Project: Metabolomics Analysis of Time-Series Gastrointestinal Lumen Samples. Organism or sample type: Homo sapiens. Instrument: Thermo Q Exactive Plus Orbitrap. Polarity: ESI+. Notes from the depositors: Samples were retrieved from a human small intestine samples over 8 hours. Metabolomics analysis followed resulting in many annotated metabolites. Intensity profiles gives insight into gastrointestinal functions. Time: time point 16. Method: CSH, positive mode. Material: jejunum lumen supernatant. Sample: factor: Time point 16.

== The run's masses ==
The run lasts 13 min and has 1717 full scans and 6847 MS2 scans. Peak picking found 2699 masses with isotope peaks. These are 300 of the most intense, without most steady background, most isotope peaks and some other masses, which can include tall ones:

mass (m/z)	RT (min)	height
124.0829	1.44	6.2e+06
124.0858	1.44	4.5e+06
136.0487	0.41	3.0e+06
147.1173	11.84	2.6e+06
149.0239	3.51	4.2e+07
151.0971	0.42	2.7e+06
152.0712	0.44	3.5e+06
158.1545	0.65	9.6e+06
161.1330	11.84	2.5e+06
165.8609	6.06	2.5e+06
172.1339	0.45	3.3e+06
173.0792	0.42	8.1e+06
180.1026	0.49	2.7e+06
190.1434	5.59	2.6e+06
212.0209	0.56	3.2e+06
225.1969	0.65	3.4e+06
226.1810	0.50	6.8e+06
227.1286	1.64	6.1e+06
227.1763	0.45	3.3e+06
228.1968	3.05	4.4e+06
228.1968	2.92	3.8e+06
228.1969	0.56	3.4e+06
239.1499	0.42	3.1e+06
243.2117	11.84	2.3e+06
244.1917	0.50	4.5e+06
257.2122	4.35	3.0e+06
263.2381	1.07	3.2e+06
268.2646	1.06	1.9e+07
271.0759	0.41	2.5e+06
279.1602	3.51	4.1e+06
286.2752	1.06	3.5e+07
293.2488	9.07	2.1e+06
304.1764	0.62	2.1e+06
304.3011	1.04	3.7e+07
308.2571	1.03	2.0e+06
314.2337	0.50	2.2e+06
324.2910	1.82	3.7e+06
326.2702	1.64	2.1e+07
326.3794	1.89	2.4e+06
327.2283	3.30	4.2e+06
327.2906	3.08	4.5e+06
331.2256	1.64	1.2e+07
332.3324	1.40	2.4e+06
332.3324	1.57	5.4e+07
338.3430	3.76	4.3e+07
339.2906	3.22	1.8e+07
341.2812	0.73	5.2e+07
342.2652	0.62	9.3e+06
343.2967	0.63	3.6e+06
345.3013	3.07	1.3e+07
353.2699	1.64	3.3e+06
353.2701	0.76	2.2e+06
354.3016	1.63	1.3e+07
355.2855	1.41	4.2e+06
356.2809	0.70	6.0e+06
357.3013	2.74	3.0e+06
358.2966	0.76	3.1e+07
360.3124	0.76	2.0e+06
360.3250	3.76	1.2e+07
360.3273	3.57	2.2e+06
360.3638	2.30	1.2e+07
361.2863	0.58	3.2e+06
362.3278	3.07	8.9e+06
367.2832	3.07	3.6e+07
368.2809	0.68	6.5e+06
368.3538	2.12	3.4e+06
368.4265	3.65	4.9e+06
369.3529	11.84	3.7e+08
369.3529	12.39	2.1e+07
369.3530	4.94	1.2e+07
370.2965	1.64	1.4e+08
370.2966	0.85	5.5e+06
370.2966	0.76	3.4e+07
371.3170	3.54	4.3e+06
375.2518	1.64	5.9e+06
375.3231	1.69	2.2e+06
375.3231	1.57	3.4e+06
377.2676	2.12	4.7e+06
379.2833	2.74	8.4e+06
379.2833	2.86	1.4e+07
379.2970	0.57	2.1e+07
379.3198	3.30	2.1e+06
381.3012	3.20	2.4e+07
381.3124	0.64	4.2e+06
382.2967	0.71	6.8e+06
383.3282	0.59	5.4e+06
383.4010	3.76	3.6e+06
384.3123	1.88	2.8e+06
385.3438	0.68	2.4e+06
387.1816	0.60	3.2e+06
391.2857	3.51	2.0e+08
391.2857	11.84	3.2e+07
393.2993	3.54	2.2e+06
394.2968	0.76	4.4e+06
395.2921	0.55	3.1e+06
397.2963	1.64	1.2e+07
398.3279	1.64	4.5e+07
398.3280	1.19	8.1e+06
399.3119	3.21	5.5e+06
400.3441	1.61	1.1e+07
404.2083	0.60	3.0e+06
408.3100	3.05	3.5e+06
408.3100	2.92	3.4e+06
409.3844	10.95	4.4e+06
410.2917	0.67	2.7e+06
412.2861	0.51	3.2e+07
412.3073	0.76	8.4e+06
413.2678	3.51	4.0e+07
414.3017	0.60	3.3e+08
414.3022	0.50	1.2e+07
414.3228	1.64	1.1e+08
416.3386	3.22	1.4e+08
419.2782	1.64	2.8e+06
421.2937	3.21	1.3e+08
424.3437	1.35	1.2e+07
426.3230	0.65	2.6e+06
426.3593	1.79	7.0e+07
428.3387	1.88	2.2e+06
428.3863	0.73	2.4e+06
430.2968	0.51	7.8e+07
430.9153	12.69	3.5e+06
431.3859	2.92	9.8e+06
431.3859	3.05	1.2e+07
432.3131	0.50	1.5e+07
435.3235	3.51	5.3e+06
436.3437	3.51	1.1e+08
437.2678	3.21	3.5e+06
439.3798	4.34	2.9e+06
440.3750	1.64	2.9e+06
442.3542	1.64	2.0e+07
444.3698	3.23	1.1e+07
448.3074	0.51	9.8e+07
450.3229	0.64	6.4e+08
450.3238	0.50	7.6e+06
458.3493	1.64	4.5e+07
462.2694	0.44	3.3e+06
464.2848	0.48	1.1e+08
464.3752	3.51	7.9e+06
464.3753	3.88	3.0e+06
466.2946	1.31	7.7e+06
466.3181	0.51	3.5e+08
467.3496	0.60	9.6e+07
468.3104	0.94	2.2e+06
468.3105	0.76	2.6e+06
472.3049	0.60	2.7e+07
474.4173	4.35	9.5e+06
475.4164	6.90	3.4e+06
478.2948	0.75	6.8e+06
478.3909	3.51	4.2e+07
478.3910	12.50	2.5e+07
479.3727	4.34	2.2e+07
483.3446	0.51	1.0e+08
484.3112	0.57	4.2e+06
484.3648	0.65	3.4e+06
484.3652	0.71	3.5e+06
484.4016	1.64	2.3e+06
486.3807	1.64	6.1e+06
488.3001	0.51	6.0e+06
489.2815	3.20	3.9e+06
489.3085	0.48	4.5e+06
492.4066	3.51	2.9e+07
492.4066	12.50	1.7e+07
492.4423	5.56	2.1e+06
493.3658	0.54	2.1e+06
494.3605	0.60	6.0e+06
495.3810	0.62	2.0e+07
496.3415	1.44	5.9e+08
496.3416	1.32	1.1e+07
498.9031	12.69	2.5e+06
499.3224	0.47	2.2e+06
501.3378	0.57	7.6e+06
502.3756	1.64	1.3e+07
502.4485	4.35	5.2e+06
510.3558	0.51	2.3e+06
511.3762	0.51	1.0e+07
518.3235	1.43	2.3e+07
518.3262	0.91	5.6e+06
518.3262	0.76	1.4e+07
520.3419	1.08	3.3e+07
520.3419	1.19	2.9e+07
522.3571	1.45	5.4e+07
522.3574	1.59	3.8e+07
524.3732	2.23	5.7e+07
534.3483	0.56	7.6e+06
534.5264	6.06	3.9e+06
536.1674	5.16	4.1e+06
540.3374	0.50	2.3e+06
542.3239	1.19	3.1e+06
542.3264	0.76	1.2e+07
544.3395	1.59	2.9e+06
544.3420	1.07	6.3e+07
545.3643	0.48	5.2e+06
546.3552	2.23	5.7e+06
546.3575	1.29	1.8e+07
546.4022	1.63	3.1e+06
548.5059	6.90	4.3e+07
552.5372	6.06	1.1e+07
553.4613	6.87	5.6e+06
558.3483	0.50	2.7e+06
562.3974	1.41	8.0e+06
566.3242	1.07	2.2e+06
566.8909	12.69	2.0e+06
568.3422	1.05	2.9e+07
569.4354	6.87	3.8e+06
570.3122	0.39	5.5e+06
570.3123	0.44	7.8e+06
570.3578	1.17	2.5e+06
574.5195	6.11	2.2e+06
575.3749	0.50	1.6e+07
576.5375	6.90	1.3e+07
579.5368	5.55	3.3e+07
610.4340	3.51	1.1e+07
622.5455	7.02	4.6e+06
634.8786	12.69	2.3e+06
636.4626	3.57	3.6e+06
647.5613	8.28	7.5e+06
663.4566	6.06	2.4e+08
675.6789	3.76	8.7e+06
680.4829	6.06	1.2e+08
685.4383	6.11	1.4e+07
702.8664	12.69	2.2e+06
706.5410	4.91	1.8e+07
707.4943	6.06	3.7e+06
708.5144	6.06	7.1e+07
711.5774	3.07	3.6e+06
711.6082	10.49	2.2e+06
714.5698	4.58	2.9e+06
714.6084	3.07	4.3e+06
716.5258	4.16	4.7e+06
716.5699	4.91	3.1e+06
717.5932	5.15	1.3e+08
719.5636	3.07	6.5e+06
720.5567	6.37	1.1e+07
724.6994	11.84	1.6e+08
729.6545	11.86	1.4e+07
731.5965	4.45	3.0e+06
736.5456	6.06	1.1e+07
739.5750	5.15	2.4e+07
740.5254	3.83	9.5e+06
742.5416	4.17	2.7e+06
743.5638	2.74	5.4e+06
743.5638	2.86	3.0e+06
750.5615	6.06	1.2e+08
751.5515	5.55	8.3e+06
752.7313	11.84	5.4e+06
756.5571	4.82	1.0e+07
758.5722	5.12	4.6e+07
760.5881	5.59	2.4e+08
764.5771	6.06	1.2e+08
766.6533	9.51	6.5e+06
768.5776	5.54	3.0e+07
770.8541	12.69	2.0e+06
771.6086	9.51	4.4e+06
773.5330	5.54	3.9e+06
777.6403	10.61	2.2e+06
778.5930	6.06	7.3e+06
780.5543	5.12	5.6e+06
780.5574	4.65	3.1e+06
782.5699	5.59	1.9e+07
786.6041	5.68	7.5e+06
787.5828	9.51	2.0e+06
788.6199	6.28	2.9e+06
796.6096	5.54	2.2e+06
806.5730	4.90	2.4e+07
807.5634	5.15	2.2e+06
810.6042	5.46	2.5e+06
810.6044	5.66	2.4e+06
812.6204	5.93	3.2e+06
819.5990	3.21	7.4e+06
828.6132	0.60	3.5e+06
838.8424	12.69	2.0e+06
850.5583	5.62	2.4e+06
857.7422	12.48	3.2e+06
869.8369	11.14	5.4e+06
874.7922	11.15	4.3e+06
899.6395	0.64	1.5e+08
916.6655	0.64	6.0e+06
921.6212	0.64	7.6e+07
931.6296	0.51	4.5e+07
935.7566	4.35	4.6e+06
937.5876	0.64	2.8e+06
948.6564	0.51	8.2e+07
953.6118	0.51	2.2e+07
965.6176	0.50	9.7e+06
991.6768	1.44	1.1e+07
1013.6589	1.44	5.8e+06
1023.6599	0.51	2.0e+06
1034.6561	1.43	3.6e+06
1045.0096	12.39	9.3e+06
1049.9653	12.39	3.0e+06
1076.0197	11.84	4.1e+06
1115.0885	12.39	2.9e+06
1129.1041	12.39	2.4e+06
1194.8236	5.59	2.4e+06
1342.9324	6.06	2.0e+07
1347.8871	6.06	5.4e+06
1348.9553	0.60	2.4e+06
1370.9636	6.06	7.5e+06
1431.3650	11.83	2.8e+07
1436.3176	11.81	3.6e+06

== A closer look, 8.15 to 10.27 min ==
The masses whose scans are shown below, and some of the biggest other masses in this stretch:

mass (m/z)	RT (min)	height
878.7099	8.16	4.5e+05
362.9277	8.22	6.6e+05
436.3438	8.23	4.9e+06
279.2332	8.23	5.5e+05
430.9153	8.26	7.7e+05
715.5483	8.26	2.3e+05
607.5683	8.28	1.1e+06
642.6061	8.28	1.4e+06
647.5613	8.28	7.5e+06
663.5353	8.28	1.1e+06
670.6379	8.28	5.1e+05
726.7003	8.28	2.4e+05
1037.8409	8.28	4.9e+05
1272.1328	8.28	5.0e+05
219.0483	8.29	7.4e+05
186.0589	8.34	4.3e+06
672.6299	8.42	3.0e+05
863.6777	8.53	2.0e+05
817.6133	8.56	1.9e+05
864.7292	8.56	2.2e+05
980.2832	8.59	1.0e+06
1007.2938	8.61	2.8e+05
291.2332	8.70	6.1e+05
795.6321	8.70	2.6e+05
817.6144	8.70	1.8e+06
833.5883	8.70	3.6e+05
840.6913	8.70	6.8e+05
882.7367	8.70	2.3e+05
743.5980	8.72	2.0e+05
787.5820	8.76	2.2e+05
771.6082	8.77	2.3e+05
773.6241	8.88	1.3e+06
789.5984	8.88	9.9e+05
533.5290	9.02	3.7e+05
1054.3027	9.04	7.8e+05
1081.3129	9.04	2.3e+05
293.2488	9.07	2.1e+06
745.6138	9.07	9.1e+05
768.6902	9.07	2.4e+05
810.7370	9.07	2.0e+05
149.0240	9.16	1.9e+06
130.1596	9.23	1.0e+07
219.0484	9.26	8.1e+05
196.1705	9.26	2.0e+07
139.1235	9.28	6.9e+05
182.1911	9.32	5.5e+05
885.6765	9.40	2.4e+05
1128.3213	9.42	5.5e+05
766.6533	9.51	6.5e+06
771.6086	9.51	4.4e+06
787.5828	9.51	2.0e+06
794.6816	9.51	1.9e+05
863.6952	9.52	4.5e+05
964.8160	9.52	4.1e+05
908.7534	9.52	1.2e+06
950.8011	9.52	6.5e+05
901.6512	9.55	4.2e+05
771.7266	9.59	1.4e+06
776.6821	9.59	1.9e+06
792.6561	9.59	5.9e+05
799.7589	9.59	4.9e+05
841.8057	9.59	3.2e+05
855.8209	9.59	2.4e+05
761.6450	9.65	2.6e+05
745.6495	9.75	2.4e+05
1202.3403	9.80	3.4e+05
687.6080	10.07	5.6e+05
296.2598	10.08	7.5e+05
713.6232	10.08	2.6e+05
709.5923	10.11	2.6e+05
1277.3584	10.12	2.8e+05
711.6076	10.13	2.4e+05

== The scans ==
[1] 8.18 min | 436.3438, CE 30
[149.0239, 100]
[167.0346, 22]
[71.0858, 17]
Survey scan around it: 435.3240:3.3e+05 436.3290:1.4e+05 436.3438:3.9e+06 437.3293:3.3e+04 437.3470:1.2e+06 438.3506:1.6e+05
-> Likely formula C26H42O4 ([M+NH4]+, ion C26H46NO4+). Class: Benzene and substituted derivatives.
Chance of each structure for C26H42O4 [M+NH4]+:
Dinonyl phthalate, CCCCCCCCCOC(=O)c1ccccc1C(=O)OCCCCCCCCC, p=11%
Octyl decyl phthalate, CCCCCCCCCCOC(=O)c1ccccc1C(=O)OCCCCCCCC, p=5%
1-O-heptyl 2-O-undecyl benzene-1,2-dicarboxylate, CCCCCCCCCCCOC(=O)c1ccccc1C(=O)OCCCCCCC, p=4%
bis(2-ethylheptyl) benzene-1,2-dicarboxylate, CCCCCC(CC)COC(=O)c1ccccc1C(=O)OCC(CC)CCCCC, p=3%
none of these, p=77%
Annotated peaks:
167.0346 = C8H7O4+
149.0239 = C8H5O3+
71.0858 = C5H11+

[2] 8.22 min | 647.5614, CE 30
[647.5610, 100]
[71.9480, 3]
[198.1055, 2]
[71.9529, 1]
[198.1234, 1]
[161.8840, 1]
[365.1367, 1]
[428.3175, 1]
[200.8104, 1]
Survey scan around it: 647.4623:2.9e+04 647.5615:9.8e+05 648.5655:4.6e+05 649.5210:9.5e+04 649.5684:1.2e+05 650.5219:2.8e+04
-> Composition C39H76NaO5+; not identified further. This ion alone may not settle the call.

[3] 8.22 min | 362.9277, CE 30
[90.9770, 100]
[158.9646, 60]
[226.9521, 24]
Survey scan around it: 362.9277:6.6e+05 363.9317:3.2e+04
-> Likely salt cluster ion.

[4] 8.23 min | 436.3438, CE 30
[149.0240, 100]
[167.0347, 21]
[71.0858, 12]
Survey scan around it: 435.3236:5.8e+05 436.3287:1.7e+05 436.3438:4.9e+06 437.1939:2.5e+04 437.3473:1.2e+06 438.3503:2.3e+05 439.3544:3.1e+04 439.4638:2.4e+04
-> Likely formula C26H42O4 ([M+NH4]+, ion C26H46NO4+). Class: Benzene and substituted derivatives.
Chance of each structure for C26H42O4 [M+NH4]+:
Dinonyl phthalate, CCCCCCCCCOC(=O)c1ccccc1C(=O)OCCCCCCCCC, p=11%
Octyl decyl phthalate, CCCCCCCCCCOC(=O)c1ccccc1C(=O)OCCCCCCCC, p=5%
1-O-heptyl 2-O-undecyl benzene-1,2-dicarboxylate, CCCCCCCCCCCOC(=O)c1ccccc1C(=O)OCCCCCCC, p=4%
bis(2-ethylheptyl) benzene-1,2-dicarboxylate, CCCCCC(CC)COC(=O)c1ccccc1C(=O)OCC(CC)CCCCC, p=3%
none of these, p=77%
Annotated peaks:
167.0347 = C8H7O4+
149.0240 = C8H5O3+
71.0858 = C5H11+

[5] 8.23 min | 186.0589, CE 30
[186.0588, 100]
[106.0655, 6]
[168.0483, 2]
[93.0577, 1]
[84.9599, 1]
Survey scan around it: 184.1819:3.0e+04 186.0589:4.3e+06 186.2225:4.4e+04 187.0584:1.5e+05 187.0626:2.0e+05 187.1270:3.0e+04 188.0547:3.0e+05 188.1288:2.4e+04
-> Ion formula probably C8H12NO2S+. This spectrum alone may not be enough to confirm it.
Annotated peaks:
186.0588 = precursor
168.0483 = C8H10NOS+ loss of H2O
106.0655 = C7H8N+ loss of CH4O2S
93.0577 = C6H7N+•

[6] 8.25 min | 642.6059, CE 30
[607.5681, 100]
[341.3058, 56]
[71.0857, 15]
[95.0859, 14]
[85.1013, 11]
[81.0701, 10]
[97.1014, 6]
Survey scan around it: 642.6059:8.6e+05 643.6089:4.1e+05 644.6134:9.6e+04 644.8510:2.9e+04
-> Elutes with scan 2, and together they fit one molecule, C39H76O5, as [M+Na]+ there and [M+NH4]+ here. Fragments are those of a diacylglycerol. Mass fits DG 18:0_18:0, C39H76O5, as [M+NH4]+.
Annotated peaks:
607.5681 = C39H75O4+ loss of H2O + NH3
341.3058 = C21H41O3+
97.1014 = C7H13+
95.0859 = C7H11+
85.1013 = C6H13+
81.0701 = C6H9+
71.0857 = C5H11+

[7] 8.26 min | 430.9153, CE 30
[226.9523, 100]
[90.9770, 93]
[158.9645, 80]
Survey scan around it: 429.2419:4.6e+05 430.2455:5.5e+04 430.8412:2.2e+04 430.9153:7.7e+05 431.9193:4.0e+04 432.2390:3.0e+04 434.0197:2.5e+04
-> Likely salt cluster ion.

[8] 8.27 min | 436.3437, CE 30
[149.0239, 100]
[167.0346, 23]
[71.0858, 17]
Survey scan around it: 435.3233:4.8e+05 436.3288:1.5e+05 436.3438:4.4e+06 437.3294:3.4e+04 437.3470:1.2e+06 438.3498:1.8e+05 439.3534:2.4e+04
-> Likely formula C26H42O4 ([M+NH4]+, ion C26H46NO4+). Class: Benzene and substituted derivatives.
Chance of each structure for C26H42O4 [M+NH4]+:
Dinonyl phthalate, CCCCCCCCCOC(=O)c1ccccc1C(=O)OCCCCCCCCC, p=11%
Octyl decyl phthalate, CCCCCCCCCCOC(=O)c1ccccc1C(=O)OCCCCCCCC, p=5%
1-O-heptyl 2-O-undecyl benzene-1,2-dicarboxylate, CCCCCCCCCCCOC(=O)c1ccccc1C(=O)OCCCCCCC, p=4%
bis(2-ethylheptyl) benzene-1,2-dicarboxylate, CCCCCC(CC)COC(=O)c1ccccc1C(=O)OCC(CC)CCCCC, p=3%
none of these, p=77%
Annotated peaks:
167.0346 = C8H7O4+
149.0239 = C8H5O3+
71.0858 = C5H11+

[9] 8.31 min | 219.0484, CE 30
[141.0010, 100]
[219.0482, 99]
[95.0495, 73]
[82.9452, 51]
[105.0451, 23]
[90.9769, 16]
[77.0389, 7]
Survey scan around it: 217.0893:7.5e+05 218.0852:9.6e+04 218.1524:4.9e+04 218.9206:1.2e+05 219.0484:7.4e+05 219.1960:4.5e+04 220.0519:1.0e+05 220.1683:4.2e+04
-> Likely Diphenylsulfone, O=S(=O)(c1ccccc1)c1ccccc1 (C12H10O2S, [M+H]+). Class: Benzene and substituted derivatives.
Chance of each structure for C12H10O2S [M+H]+:
Diphenylsulfone, O=S(=O)(c1ccccc1)c1ccccc1, p=86%
none of these, p=14%
Annotated peaks:
219.0482 = precursor
141.0010 = C6H5O2S+ from *S(=O)(=O)c1ccccc1
95.0495 = C6H7O+ loss of C6H4OS
77.0389 = C6H5+ phenyl

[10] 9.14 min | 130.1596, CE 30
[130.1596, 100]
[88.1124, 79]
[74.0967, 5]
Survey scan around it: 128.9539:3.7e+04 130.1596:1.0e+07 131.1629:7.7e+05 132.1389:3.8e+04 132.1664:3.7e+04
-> Composition C8H20N+; not identified further. Class: Organonitrogen compounds.
Annotated peaks:
130.1596 = precursor
88.1124 = C5H14N+ loss of C3H6
74.0967 = C4H12N+ loss of C4H8

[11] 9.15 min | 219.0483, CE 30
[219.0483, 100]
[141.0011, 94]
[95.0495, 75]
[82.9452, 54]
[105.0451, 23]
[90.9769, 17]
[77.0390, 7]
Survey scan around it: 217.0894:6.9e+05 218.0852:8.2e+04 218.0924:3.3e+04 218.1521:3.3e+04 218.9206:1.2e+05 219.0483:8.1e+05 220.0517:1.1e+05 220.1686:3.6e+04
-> Diphenylsulfone, O=S(=O)(c1ccccc1)c1ccccc1; C12H10O2S, [M+H]+. No standard was run. Class: Benzene and substituted derivatives.
Chance of each structure for C12H10O2S [M+H]+:
Diphenylsulfone, O=S(=O)(c1ccccc1)c1ccccc1, p=91%
none of these, p=9%
Annotated peaks:
219.0483 = precursor
141.0011 = C6H5O2S+ from *S(=O)(=O)c1ccccc1
95.0495 = C6H7O+ loss of C6H4OS
77.0390 = C6H5+ phenyl

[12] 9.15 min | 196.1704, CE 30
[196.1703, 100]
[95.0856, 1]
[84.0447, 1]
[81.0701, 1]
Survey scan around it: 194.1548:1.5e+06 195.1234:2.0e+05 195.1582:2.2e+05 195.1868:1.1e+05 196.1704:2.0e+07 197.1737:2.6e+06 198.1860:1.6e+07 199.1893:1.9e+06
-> Composition C12H22NO+; not identified further.
Annotated peaks:
196.1703 = precursor
95.0856 = C7H11+ loss of C5H11NO
84.0447 = C4H6NO+ loss of C8H16
81.0701 = C6H9+ loss of C6H13NO

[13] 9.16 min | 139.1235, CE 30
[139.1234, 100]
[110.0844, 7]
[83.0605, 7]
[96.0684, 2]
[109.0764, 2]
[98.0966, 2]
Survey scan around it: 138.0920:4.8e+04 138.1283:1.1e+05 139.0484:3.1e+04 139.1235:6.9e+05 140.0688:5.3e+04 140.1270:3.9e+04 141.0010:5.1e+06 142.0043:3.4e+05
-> Composition C8H15N2+; not identified further.
Chance of each structure:
C4mim, CCCCn1cc[n+](C)c1 as [M]+, p=20%
5-butan-2-yl-2-methyl-1H-imidazole, CCC(C)c1cnc(C)[nH]1 as [M+H]+, p=9%
5-butan-2-yl-1-methylimidazole, CCC(C)c1cncn1C as [M+H]+, p=5%
none of these, p=66%
Annotated peaks:
139.1234 = precursor
109.0764 = C6H9N2+ loss of C2H6
98.0966 = C6H12N+ loss of C2H3N
83.0605 = C4H7N2+ loss of C4H8

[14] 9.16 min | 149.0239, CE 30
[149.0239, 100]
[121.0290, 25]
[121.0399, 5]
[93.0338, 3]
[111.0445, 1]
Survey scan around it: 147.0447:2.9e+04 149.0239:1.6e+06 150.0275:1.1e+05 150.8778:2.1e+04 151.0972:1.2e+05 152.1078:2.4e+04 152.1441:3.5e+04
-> Composition C8H5O3+; not identified further. May be an in-source fragment.
Annotated peaks:
149.0239 = precursor
121.0290 = C7H5O2+ loss of CO
93.0338 = C6H5O+ loss of C2O2

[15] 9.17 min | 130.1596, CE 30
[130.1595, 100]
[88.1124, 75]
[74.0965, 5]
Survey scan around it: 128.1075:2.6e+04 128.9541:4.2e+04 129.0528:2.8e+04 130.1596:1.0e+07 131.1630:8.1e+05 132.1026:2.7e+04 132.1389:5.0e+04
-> Composition C8H20N+; not identified further. Class: Organonitrogen compounds.
Annotated peaks:
130.1595 = precursor
88.1124 = C5H14N+ loss of C3H6
74.0965 = C4H12N+ loss of C4H8

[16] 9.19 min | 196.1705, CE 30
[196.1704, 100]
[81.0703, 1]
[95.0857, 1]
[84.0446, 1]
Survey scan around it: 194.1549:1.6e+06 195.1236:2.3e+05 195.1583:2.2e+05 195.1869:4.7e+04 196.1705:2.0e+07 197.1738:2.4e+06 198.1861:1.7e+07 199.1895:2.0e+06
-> Composition C12H22NO+; not identified further.
Annotated peaks:
196.1704 = precursor
95.0857 = C7H11+ loss of C5H11NO
84.0446 = C4H6NO+ loss of C8H16
81.0703 = C6H9+ loss of C6H13NO

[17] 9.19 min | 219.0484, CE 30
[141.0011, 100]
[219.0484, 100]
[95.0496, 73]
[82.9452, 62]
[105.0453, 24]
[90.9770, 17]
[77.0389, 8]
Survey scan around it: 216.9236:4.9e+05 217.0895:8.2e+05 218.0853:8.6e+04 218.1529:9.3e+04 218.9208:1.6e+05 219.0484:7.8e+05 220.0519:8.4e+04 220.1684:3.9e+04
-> Diphenylsulfone, O=S(=O)(c1ccccc1)c1ccccc1; C12H10O2S, [M+H]+. No standard was run. Class: Benzene and substituted derivatives.
Chance of each structure for C12H10O2S [M+H]+:
Diphenylsulfone, O=S(=O)(c1ccccc1)c1ccccc1, p=91%
none of these, p=9%
Annotated peaks:
219.0484 = precursor
141.0011 = C6H5O2S+ from *S(=O)(=O)c1ccccc1
95.0496 = C6H7O+ loss of C6H4OS
77.0389 = C6H5+ phenyl

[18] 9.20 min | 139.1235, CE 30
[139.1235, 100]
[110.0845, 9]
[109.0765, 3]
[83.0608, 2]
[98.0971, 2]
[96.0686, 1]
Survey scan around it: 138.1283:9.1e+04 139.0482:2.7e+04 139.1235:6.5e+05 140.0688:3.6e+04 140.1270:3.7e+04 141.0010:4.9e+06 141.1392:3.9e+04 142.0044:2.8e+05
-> Likely formula C8H14N2 ([M+H]+, ion C8H15N2+).
Chance of each structure for C8H14N2 [M+H]+:
5-butan-2-yl-2-methyl-1H-imidazole, CCC(C)c1cnc(C)[nH]1, p=10%
none of these, p=90%
Annotated peaks:
139.1235 = precursor
109.0765 = C6H9N2+ loss of C2H6
98.0971 = C6H12N+ loss of C2H3N
83.0608 = C4H7N2+ loss of C4H8

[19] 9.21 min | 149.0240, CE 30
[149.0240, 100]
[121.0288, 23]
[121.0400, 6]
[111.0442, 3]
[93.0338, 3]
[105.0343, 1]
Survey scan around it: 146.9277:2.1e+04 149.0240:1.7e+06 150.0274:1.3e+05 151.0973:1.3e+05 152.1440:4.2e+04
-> Composition C8H5O3+; not identified further. May be an in-source fragment.
Annotated peaks:
149.0240 = precursor
121.0288 = C7H5O2+ loss of CO
105.0343 = C7H5O+ loss of CO2
93.0338 = C6H5O+ loss of C2O2

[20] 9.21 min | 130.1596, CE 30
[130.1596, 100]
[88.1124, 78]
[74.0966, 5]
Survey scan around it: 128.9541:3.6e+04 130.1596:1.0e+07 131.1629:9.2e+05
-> Composition C8H20N+; not identified further. Class: Organonitrogen compounds.
Annotated peaks:
130.1596 = precursor
88.1124 = C5H14N+ loss of C3H6
74.0966 = C4H12N+ loss of C4H8

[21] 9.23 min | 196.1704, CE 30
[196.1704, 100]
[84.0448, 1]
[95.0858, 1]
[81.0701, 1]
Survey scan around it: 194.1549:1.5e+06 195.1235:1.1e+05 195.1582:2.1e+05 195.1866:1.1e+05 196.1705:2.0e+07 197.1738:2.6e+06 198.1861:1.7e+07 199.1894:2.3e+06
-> Composition C12H22NO+; not identified further.
Annotated peaks:
196.1704 = precursor
95.0858 = C7H11+ loss of C5H11NO
84.0448 = C4H6NO+ loss of C8H16
81.0701 = C6H9+ loss of C6H13NO

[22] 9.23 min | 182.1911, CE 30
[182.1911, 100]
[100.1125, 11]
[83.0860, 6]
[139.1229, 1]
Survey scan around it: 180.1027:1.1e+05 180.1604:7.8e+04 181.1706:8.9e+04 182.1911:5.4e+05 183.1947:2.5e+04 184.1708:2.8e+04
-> Composition C12H24N+; not identified further.
Annotated peaks:
182.1911 = precursor
100.1125 = C6H14N+ loss of C6H10
83.0860 = C6H11+ loss of C6H13N

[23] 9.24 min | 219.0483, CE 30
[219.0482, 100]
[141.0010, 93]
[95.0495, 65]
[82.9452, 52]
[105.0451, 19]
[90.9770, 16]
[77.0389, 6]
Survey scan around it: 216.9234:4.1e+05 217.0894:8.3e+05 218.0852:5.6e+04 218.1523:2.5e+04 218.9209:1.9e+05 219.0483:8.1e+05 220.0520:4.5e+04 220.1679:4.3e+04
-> Diphenylsulfone, O=S(=O)(c1ccccc1)c1ccccc1; C12H10O2S, [M+H]+. No standard was run. Class: Benzene and substituted derivatives.
Chance of each structure for C12H10O2S [M+H]+:
Diphenylsulfone, O=S(=O)(c1ccccc1)c1ccccc1, p=91%
none of these, p=9%
Annotated peaks:
219.0482 = precursor
141.0010 = C6H5O2S+ from *S(=O)(=O)c1ccccc1
95.0495 = C6H7O+ loss of C6H4OS
77.0389 = C6H5+ phenyl

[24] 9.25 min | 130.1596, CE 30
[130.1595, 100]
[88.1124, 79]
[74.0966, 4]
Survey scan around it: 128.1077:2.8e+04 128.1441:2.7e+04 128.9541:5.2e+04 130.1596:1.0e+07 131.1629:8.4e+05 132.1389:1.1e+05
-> Composition C8H20N+; not identified further. Class: Organonitrogen compounds.
Annotated peaks:
130.1595 = precursor
88.1124 = C5H14N+ loss of C3H6
74.0966 = C4H12N+ loss of C4H8

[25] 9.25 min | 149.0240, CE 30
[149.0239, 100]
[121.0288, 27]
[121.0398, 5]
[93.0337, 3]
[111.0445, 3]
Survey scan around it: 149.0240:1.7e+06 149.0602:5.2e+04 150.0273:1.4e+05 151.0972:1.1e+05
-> Composition C8H5O3+; not identified further. May be an in-source fragment.
Annotated peaks:
149.0239 = precursor
121.0288 = C7H5O2+ loss of CO
93.0337 = C6H5O+ loss of C2O2

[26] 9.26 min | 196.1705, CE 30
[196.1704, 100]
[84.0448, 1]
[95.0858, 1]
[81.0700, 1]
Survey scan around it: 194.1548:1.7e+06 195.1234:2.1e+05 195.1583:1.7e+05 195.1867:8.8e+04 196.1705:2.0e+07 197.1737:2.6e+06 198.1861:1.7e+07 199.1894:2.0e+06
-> Composition C12H22NO+; not identified further.
Annotated peaks:
196.1704 = precursor
95.0858 = C7H11+ loss of C5H11NO
84.0448 = C4H6NO+ loss of C8H16
81.0700 = C6H9+ loss of C6H13NO

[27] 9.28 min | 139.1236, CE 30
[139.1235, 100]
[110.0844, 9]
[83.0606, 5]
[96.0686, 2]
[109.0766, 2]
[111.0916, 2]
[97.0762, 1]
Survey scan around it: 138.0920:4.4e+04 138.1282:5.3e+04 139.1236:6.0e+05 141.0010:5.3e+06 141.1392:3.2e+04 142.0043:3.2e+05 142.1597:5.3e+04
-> Composition C8H15N2+; not identified further.
Chance of each structure:
C4mim, CCCCn1cc[n+](C)c1 as [M]+, p=20%
5-butan-2-yl-2-methyl-1H-imidazole, CCC(C)c1cnc(C)[nH]1 as [M+H]+, p=9%
5-butan-2-yl-1-methylimidazole, CCC(C)c1cncn1C as [M+H]+, p=5%
none of these, p=66%
Annotated peaks:
139.1235 = precursor
111.0916 = C6H11N2+ loss of C2H4
109.0766 = C6H9N2+ loss of C2H6
97.0762 = C5H9N2+ loss of C3H6
83.0606 = C4H7N2+ loss of C4H8

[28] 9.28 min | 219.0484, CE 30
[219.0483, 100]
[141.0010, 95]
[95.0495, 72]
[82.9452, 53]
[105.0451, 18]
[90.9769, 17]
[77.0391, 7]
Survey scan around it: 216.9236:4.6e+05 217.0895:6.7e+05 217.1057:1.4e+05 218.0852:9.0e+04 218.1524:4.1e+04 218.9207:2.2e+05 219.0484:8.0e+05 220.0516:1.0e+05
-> Diphenylsulfone, O=S(=O)(c1ccccc1)c1ccccc1; C12H10O2S, [M+H]+. No standard was run. Class: Benzene and substituted derivatives.
Chance of each structure for C12H10O2S [M+H]+:
Diphenylsulfone, O=S(=O)(c1ccccc1)c1ccccc1, p=91%
none of these, p=9%
Annotated peaks:
219.0483 = precursor
141.0010 = C6H5O2S+ from *S(=O)(=O)c1ccccc1
95.0495 = C6H7O+ loss of C6H4OS
77.0391 = C6H5+ phenyl

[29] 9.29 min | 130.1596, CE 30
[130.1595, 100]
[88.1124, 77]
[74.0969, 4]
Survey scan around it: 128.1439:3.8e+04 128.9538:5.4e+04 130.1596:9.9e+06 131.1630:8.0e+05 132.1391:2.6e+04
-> Composition C8H20N+; not identified further. Class: Organonitrogen compounds.
Annotated peaks:
130.1595 = precursor
88.1124 = C5H14N+ loss of C3H6
74.0969 = C4H12N+ loss of C4H8

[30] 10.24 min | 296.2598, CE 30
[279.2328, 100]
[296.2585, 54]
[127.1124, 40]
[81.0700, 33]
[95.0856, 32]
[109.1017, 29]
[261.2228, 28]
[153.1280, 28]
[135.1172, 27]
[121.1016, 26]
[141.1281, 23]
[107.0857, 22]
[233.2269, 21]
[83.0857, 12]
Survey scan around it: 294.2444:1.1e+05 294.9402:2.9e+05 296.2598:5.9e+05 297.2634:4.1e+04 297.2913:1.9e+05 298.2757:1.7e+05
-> Composition C18H34NO2+; not identified further.
Annotated peaks:
296.2585 = precursor
279.2328 = C18H31O2+ loss of NH3
261.2228 = C18H29O+ loss of H2O + NH3
233.2269 = C17H29+ loss of CH5NO2
153.1280 = C10H17O+ loss of C8H17NO
141.1281 = C9H17O+ loss of C9H17NO
135.1172 = C10H15+ loss of C8H19NO2
127.1124 = C8H15O+ loss of C10H19NO
121.1016 = C9H13+ loss of C9H21NO2
109.1017 = C8H13+ loss of C10H21NO2
107.0857 = C8H11+ loss of C10H23NO2
95.0856 = C7H11+
83.0857 = C6H11+
81.0700 = C6H9+

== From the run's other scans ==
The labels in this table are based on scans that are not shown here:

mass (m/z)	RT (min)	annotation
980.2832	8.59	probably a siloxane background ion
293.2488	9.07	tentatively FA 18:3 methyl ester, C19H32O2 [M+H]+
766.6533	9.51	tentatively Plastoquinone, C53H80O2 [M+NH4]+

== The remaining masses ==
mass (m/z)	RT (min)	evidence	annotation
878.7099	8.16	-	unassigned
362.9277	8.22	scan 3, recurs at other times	probably a salt cluster ion (perhaps background, or a peak's tail)
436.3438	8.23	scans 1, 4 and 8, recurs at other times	probably C26H42O4 [M+NH4]+ (perhaps background, or a peak's tail)
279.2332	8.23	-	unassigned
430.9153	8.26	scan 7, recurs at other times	probably a salt cluster ion (perhaps background, or a peak's tail)
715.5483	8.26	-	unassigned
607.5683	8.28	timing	probably [M+H-H2O]+ of the molecule that gives 642.6061 (DG 18:0_18:0)
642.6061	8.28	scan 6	DG 18:0_18:0, C39H76O5 [M+NH4]+
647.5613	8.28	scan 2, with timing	probably [M+Na]+ of the molecule that gives 642.6061 (DG 18:0_18:0)
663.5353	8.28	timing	probably [M+K]+ of the molecule that gives 642.6061 (DG 18:0_18:0)
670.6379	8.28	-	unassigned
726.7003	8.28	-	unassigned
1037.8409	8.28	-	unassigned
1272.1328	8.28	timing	probably [2M+Na]+ of the molecule that gives 642.6061 (DG 18:0_18:0)
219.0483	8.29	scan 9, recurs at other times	likely Diphenylsulfone, C12H10O2S [M+H]+, usually a lab contaminant (perhaps background, or a peak's tail)
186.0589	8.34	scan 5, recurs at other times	tentatively C8H12NO2S+ (perhaps background, or a peak's tail)
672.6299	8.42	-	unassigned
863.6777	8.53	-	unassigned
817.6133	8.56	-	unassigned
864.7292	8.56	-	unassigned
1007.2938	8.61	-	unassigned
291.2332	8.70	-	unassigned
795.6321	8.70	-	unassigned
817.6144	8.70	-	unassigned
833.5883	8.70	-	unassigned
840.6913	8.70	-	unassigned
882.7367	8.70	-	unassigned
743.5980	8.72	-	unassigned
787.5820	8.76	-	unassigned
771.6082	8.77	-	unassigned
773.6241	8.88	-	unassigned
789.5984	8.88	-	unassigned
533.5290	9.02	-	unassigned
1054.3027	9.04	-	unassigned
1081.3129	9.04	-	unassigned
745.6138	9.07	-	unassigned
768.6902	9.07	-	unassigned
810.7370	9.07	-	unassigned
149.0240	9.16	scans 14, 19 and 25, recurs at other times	C8H5O3+ (perhaps background, or a peak's tail)
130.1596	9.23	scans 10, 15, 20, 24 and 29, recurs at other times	C8H20N+ (perhaps background, or a peak's tail)
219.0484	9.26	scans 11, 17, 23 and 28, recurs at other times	Diphenylsulfone, C12H10O2S [M+H]+, usually a lab contaminant (perhaps background, or a peak's tail)
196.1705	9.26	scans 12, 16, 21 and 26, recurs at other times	C12H22NO+ (perhaps background, or a peak's tail)
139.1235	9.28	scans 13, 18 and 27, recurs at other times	probably C8H14N2 [M+H]+ (perhaps background, or a peak's tail)
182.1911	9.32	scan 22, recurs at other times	C12H24N+ (perhaps background, or a peak's tail)
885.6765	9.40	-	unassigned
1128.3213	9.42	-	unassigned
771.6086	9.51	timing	probably [M+Na]+ of the molecule that gives 766.6533 (tentatively Plastoquinone)
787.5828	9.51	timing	probably [M+K]+ of the molecule that gives 766.6533 (tentatively Plastoquinone)
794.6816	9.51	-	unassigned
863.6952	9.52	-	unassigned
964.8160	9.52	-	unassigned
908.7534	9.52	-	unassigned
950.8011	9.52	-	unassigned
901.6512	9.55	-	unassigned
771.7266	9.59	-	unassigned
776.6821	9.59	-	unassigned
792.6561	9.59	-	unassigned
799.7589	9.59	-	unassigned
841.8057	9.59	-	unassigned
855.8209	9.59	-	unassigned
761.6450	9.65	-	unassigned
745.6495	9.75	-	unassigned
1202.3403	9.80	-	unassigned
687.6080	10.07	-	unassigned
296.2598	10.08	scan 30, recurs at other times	C18H34NO2+ (perhaps background, or a peak's tail)
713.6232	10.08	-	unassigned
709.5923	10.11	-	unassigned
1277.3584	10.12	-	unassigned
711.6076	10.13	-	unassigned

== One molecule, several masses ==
- At 8.28 min, 5 masses probably come from one molecule, DG 18:0_18:0 (C39H76O5): 642.6061 [M+NH4]+, 647.5613 [M+Na]+, 663.5353 [M+K]+, 607.5683 [M+H-H2O]+ and 1272.1328 [2M+Na]+.
- At 9.51 min, 3 masses probably come from one molecule, tentatively Plastoquinone (C53H80O2): 766.6533 [M+NH4]+, 771.6086 [M+Na]+ and 787.5828 [M+K]+.